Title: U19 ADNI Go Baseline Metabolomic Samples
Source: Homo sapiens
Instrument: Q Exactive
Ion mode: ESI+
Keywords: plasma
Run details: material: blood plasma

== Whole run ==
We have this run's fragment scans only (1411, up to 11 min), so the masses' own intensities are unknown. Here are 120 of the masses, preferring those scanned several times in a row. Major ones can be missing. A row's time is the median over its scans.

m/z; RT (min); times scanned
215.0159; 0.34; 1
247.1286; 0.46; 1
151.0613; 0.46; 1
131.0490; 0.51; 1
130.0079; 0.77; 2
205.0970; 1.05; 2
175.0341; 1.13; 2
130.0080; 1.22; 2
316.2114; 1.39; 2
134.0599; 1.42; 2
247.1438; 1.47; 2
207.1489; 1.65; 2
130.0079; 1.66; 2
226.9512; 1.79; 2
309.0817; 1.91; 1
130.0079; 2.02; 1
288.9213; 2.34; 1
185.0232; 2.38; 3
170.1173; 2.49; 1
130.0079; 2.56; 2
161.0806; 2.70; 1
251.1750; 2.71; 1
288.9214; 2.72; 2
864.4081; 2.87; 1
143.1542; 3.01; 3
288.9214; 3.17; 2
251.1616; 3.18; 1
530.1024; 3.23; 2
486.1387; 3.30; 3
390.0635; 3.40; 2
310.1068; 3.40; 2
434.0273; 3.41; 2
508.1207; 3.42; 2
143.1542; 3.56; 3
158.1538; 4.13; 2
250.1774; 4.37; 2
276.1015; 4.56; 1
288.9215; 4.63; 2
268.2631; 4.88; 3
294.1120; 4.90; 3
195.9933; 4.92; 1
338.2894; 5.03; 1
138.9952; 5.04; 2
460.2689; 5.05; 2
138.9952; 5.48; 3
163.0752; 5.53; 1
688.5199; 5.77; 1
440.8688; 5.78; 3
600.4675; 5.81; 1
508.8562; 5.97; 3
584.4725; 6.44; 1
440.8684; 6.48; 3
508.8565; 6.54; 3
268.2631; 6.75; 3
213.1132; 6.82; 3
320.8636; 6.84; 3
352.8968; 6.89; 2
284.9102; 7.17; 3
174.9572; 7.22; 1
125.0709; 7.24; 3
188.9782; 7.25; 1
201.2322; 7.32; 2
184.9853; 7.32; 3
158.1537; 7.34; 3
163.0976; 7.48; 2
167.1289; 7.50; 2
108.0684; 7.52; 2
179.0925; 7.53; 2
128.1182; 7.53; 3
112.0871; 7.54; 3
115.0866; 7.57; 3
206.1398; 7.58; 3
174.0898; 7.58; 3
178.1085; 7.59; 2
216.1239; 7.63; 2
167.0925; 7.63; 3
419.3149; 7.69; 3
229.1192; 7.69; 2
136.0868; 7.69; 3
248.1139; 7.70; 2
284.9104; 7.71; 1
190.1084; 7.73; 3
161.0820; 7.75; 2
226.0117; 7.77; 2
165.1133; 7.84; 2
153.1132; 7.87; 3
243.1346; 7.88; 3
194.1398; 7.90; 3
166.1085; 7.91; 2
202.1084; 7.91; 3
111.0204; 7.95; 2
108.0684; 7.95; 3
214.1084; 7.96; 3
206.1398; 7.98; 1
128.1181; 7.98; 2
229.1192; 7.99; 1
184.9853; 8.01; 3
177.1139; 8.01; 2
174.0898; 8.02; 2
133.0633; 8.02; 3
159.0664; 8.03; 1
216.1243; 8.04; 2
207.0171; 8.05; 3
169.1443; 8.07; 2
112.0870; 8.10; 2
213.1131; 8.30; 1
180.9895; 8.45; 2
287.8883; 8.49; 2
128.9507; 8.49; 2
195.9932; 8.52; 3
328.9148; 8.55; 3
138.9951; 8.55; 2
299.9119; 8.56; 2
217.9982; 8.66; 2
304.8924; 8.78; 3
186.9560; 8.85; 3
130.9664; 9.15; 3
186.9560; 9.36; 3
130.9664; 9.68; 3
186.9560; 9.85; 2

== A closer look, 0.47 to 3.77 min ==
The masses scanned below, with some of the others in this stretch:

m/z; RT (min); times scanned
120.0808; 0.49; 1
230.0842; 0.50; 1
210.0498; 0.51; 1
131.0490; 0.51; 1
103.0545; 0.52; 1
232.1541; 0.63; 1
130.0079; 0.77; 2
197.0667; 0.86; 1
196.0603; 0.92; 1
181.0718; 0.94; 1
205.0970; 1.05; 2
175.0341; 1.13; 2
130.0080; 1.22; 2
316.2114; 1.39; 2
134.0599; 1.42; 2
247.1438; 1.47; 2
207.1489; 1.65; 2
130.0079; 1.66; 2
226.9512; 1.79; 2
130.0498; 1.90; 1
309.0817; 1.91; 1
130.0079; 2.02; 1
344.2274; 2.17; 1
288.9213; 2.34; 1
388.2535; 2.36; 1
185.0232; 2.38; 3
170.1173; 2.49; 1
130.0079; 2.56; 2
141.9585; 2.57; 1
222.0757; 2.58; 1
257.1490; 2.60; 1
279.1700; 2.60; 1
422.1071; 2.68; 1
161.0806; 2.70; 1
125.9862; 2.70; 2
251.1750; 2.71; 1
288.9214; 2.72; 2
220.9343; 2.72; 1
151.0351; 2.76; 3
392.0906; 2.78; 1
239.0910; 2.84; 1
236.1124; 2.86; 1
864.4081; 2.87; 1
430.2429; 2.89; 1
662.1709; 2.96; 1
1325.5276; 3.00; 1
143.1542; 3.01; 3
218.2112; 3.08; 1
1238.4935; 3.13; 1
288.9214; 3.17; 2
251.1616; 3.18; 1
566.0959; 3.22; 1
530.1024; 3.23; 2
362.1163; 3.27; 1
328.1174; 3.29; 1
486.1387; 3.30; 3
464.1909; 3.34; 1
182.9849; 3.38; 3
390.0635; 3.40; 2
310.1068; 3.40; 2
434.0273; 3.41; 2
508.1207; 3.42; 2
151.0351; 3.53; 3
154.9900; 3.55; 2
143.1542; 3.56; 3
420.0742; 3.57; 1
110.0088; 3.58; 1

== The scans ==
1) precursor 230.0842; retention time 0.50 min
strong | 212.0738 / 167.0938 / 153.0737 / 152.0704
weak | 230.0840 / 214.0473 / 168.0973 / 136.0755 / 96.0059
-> Likely formula C10H15NO3S ([M+H]+, ion C10H16NO3S+). Confidence 0.89. Likely class: Pyridines and derivatives.

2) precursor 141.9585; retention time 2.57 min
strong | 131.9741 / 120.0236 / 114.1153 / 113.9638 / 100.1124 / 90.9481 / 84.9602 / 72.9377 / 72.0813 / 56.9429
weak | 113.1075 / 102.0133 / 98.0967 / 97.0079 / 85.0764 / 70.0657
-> Reads as inorganic or metal-containing ion. Confidence 0.80.

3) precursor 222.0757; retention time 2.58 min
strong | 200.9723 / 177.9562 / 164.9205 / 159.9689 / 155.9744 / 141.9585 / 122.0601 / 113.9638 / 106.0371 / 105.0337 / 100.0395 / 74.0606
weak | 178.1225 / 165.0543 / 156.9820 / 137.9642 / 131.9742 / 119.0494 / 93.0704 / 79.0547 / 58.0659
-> Tentatively 4-benzamido-4-oxobutanoic acid, O=C(O)CCC(=O)NC(=O)c1ccccc1 (C11H11NO4, [M+H]+). Confidence 0.55. Likely class: Benzene and substituted derivatives.
Possible structures for C11H11NO4 [M+H]+ (probability): 0.55 4-benzamido-4-oxobutanoic acid, O=C(O)CCC(=O)NC(=O)c1ccccc1 | 0.45 not listed

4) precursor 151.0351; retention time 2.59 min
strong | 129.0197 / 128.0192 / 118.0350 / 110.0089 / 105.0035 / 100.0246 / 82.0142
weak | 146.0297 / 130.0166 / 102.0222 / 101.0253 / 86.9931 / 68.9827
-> Reads as magnesium adduct ion (MgC5H7N2O2+). Confidence 0.79.

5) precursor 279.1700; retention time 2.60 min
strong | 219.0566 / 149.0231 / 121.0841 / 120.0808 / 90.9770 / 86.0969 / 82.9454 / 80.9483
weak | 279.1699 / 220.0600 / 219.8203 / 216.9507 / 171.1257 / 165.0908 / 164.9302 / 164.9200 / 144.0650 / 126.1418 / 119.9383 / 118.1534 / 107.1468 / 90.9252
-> Likely formula C15H22N2O3 ([M+H]+, ion C15H23N2O3+).

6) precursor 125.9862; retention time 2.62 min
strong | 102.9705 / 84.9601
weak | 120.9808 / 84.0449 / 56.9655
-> Reads as calcium adduct ion (CaC3H4NO2+). Confidence 0.65.

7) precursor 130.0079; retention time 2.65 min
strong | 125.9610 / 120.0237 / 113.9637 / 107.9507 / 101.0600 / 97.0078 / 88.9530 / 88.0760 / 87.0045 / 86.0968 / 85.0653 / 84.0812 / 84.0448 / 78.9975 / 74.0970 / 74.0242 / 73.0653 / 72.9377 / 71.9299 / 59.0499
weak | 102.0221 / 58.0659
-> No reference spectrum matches. No confident formula.

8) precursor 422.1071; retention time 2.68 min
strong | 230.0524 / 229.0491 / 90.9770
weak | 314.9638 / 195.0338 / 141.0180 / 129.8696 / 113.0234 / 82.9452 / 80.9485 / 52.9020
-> Likely formula C19H16O10 ([M+NH4]+, ion C19H20NO10+). Confidence 0.93.
Possible structures for C19H16O10 [M+NH4]+ (probability): 0.07 O=C(O)C1OC(Oc2ccc3c(c2)oc(=O)c2cc(O)ccc23)C(O)C(O)C1O | 0.06 urolithin A 8-O-glucuronide, O=C(O)C1OC(Oc2ccc3c(c2)c(=O)oc2cc(O)ccc23)C(O)C(O)C1O | 0.05 O=C(O)C1OC(Oc2ccc3c(c2)oc(=O)c2ccc(O)cc23)C(O)C(O)C1O | 0.82 not listed

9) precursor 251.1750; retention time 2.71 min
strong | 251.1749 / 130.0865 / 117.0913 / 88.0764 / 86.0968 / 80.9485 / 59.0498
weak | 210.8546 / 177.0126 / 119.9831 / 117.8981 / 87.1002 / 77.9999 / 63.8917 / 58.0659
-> The ion is C14H23N2O2+. Confidence 1.00.
Possible structures for C14H22N2O2 [M+H]+ (probability): 0.13 Lidocaine-N-Oxide, CC[N+]([O-])(CC)CC(=O)Nc1c(C)cccc1C | 0.87 not listed

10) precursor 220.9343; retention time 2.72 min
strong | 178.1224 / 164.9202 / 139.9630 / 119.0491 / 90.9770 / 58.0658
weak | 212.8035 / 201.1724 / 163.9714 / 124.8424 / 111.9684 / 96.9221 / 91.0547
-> Reads as inorganic or metal-containing ion. Confidence 0.80.

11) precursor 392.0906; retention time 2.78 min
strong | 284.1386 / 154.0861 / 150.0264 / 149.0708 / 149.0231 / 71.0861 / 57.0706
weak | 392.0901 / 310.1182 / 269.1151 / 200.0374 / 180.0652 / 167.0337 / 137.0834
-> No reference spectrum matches. Candidate ion formulas, none certain: C17H18N3O6S+, score 0.70. The first would be C17H17N3O6S as [M+H]+. Fragments with one fitting formula: 154.0861 C8H12NO2+, 149.0231 C8H5O3+.

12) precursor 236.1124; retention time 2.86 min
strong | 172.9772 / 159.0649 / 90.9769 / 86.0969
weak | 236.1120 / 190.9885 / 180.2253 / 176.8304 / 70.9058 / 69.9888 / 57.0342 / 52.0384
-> The ion is C9H18NO6+. Confidence 1.00.

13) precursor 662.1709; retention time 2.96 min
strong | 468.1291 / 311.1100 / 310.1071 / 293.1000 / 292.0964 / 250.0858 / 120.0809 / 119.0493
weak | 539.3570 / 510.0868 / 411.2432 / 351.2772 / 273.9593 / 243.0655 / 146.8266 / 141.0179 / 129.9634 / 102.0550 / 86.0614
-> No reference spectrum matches. No confident formula. Fragments with one fitting formula: 120.0809 C8H10N+, 102.0550 C4H8NO2+.

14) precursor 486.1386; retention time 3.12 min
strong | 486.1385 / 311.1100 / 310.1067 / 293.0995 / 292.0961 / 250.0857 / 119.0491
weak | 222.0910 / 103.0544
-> [M+H]+ of C24H23NO10; a weak lead is O=C(CCc1nc(-c2ccc(O)cc2)c(-c2ccccc2)o1)OC1OC(C(=O)O)C(O)C(O)C1O or something close to it. Confidence 0.51.
Possible structures for C24H23NO10 [M+H]+ (probability): 0.36 O=C(CCc1nc(-c2ccc(O)cc2)c(-c2ccccc2)o1)OC1OC(C(=O)O)C(O)C(O)C1O | 0.14 O=C(O)CCc1nc(-c2ccc(OC3OC(C(=O)O)C(O)C(O)C3O)cc2)c(-c2ccccc2)o1 | 0.50 not listed

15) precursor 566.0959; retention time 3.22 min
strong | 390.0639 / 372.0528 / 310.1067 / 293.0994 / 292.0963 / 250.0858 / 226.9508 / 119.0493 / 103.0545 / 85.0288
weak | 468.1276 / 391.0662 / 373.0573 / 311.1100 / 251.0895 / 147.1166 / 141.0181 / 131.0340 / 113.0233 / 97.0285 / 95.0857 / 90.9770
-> Ion formula probably C24H24NO13S+. Confidence 0.57.

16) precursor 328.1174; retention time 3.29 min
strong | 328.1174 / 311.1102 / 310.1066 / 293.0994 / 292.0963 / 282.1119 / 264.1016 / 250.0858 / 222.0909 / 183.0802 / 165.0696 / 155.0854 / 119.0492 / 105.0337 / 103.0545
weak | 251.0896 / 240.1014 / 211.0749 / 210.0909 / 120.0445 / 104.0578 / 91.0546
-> Likely formula C18H17NO5 ([M+H]+, ion C18H18NO5+). Confidence 0.82.

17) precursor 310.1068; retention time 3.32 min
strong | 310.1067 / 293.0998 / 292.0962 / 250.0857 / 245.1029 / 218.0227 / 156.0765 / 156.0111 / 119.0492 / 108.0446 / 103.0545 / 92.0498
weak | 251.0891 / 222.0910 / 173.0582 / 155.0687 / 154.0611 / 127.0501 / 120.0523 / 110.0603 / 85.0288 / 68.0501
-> The ion is C18H16NO4+. This scan alone may not settle the call.

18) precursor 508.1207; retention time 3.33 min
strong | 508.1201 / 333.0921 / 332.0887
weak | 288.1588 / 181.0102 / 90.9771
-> [M+Na]+ of C24H23NO10; a weak lead is O=C(CCc1nc(-c2ccc(O)cc2)c(-c2ccccc2)o1)OC1OC(C(=O)O)C(O)C(O)C1O or something close to it. This ion alone may not settle the call. Confidence 0.51.

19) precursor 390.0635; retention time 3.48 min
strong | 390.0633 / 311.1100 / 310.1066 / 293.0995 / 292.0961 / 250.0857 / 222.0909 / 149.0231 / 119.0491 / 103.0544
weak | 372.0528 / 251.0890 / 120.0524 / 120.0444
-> Level 4: C18H15NO7S | [M+H]+.

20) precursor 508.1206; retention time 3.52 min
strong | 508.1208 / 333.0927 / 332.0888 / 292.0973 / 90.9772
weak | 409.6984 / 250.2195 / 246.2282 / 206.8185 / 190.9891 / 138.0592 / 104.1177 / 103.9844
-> [M+Na]+ of C24H23NO10; a weak lead is O=C(CCc1nc(-c2ccc(O)cc2)c(-c2ccccc2)o1)OC1OC(C(=O)O)C(O)C(O)C1O or something close to it. This ion alone may not settle the call. Confidence 0.51.

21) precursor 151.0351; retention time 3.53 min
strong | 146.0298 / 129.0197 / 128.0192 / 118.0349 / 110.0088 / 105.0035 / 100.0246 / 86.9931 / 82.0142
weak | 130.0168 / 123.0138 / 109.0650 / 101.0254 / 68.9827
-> Reads as magnesium adduct ion (MgC5H7N2O2+). Confidence 0.79.

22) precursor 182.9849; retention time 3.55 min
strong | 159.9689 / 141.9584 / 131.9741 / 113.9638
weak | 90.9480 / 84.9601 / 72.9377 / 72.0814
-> Reads as inorganic or metal-containing ion. Confidence 0.80.

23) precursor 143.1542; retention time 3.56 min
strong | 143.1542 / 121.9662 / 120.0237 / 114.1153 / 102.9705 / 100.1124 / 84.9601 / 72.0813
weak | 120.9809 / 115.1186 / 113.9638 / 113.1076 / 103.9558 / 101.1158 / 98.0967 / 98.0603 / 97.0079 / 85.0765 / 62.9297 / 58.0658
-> Likely formula C8H18N2 ([M+H]+, ion C8H19N2+). Confidence 0.74.

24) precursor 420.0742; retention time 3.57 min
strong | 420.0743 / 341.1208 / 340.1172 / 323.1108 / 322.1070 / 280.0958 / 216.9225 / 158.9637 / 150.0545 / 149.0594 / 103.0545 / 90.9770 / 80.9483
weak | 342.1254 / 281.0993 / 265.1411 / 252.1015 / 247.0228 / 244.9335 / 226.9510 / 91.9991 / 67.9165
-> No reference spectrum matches. No confident formula. Losses from the precursor: SO3 to 340.1172. Fragments with one fitting formula: 103.0545 C8H7+.

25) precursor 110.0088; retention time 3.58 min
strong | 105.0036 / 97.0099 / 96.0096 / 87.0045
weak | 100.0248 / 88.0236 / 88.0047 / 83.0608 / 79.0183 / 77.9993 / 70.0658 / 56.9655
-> Reads as magnesium adduct ion (MgC3H4NO2+). Confidence 0.94.

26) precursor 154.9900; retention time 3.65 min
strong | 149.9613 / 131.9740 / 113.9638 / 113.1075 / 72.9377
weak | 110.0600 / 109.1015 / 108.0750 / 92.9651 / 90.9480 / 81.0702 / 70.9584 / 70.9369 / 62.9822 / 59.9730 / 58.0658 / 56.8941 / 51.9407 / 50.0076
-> Reads as inorganic or metal-containing ion. Confidence 0.80.

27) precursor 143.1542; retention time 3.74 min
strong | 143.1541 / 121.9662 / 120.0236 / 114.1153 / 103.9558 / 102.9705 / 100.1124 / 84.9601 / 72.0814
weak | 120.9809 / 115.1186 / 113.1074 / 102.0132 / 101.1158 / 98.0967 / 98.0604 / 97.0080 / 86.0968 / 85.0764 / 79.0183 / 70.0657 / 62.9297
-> Likely formula C8H18N2 ([M+H]+, ion C8H19N2+). Confidence 0.74.

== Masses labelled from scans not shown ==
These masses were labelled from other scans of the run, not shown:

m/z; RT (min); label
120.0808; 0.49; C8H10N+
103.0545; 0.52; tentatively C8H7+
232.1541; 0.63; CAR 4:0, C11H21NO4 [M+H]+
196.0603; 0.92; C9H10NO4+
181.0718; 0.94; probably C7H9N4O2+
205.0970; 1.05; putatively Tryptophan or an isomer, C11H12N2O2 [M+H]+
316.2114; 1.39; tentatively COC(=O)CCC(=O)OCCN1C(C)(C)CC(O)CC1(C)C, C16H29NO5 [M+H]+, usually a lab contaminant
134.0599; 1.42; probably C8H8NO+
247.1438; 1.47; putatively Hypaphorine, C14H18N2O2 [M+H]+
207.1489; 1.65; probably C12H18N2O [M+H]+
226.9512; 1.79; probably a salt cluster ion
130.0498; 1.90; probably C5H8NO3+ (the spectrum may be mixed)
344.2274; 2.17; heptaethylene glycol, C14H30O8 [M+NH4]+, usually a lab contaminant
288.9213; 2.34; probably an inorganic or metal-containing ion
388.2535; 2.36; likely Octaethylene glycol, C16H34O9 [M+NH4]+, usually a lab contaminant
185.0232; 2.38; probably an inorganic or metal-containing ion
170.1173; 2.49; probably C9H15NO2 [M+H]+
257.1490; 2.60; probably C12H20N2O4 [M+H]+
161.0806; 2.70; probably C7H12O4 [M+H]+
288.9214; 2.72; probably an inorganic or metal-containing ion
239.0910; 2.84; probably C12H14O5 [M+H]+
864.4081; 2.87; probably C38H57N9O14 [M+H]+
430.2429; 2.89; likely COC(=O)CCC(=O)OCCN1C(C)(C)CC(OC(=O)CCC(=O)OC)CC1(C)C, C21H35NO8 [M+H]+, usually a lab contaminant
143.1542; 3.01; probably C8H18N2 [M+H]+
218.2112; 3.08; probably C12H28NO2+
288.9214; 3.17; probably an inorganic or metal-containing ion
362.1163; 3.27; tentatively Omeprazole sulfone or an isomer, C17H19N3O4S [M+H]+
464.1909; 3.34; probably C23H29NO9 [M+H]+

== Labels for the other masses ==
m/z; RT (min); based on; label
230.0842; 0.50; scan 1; probably C10H15NO3S [M+H]+
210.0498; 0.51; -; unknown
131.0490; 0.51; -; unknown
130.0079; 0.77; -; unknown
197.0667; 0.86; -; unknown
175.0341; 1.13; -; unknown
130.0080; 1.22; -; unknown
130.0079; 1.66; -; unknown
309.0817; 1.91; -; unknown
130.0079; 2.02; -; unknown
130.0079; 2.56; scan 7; unknown
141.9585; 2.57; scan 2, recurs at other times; probably an inorganic or metal-containing ion (perhaps background, or a peak's tail)
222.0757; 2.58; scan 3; tentatively 4-benzamido-4-oxobutanoic acid, C11H11NO4 [M+H]+
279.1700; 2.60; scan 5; probably C15H22N2O3 [M+H]+
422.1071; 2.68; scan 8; probably C19H16O10 [M+NH4]+
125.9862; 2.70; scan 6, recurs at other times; probably a calcium adduct ion (perhaps background, or a peak's tail)
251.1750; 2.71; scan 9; C14H23N2O2+
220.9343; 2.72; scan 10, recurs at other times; probably an inorganic or metal-containing ion (perhaps background, or a peak's tail)
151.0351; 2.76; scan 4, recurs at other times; probably a magnesium adduct ion (perhaps background, or a peak's tail)
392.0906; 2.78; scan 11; unknown
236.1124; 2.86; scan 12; C9H18NO6+
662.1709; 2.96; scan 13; unknown
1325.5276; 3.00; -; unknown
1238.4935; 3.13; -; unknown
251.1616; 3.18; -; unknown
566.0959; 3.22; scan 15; tentatively C24H24NO13S+
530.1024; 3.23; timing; probably [M+2Na-H]+ of the molecule that gives 486.1387 (C24H23NO10)
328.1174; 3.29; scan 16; probably C18H17NO5 [M+H]+
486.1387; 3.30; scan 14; tentatively O=C(CCc1nc(-c2ccc(O)cc2)c(-c2ccccc2)o1)OC1OC(C(=O)O)C(O)C(O)C1O or an isomer, C24H23NO10 [M+H]+
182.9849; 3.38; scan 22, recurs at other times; probably an inorganic or metal-containing ion (perhaps background, or a peak's tail)
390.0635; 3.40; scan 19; probably C18H15NO7S [M+H]+
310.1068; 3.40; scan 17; probably C18H16NO4+
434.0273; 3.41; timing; probably [M+2Na-H]+ of the molecule that gives 390.0635 (C18H15NO7S)
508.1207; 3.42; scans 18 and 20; tentatively O=C(CCc1nc(-c2ccc(O)cc2)c(-c2ccccc2)o1)OC1OC(C(=O)O)C(O)C(O)C1O or an isomer, C24H23NO10 [M+Na]+
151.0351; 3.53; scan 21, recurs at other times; probably a magnesium adduct ion (perhaps background, or a peak's tail)
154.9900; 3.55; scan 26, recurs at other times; probably an inorganic or metal-containing ion (perhaps background, or a peak's tail)
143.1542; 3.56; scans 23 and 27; probably C8H18N2 [M+H]+
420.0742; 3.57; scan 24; unknown
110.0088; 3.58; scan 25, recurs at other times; probably a magnesium adduct ion (perhaps background, or a peak's tail)

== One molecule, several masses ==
- At 3.30 min, 2 masses probably come from one molecule, tentatively O=C(CCc1nc(-c2ccc(O)cc2)c(-c2ccccc2)o1)OC1OC(C(=O)O)C(O)C(O)C1O or an isomer (C24H23NO10): 486.1387 [M+H]+ and 530.1024 [M+2Na-H]+.
- At 3.40 min, 2 masses probably come from one molecule, C18H15NO7S: 390.0635 [M+H]+ and 434.0273 [M+2Na-H]+.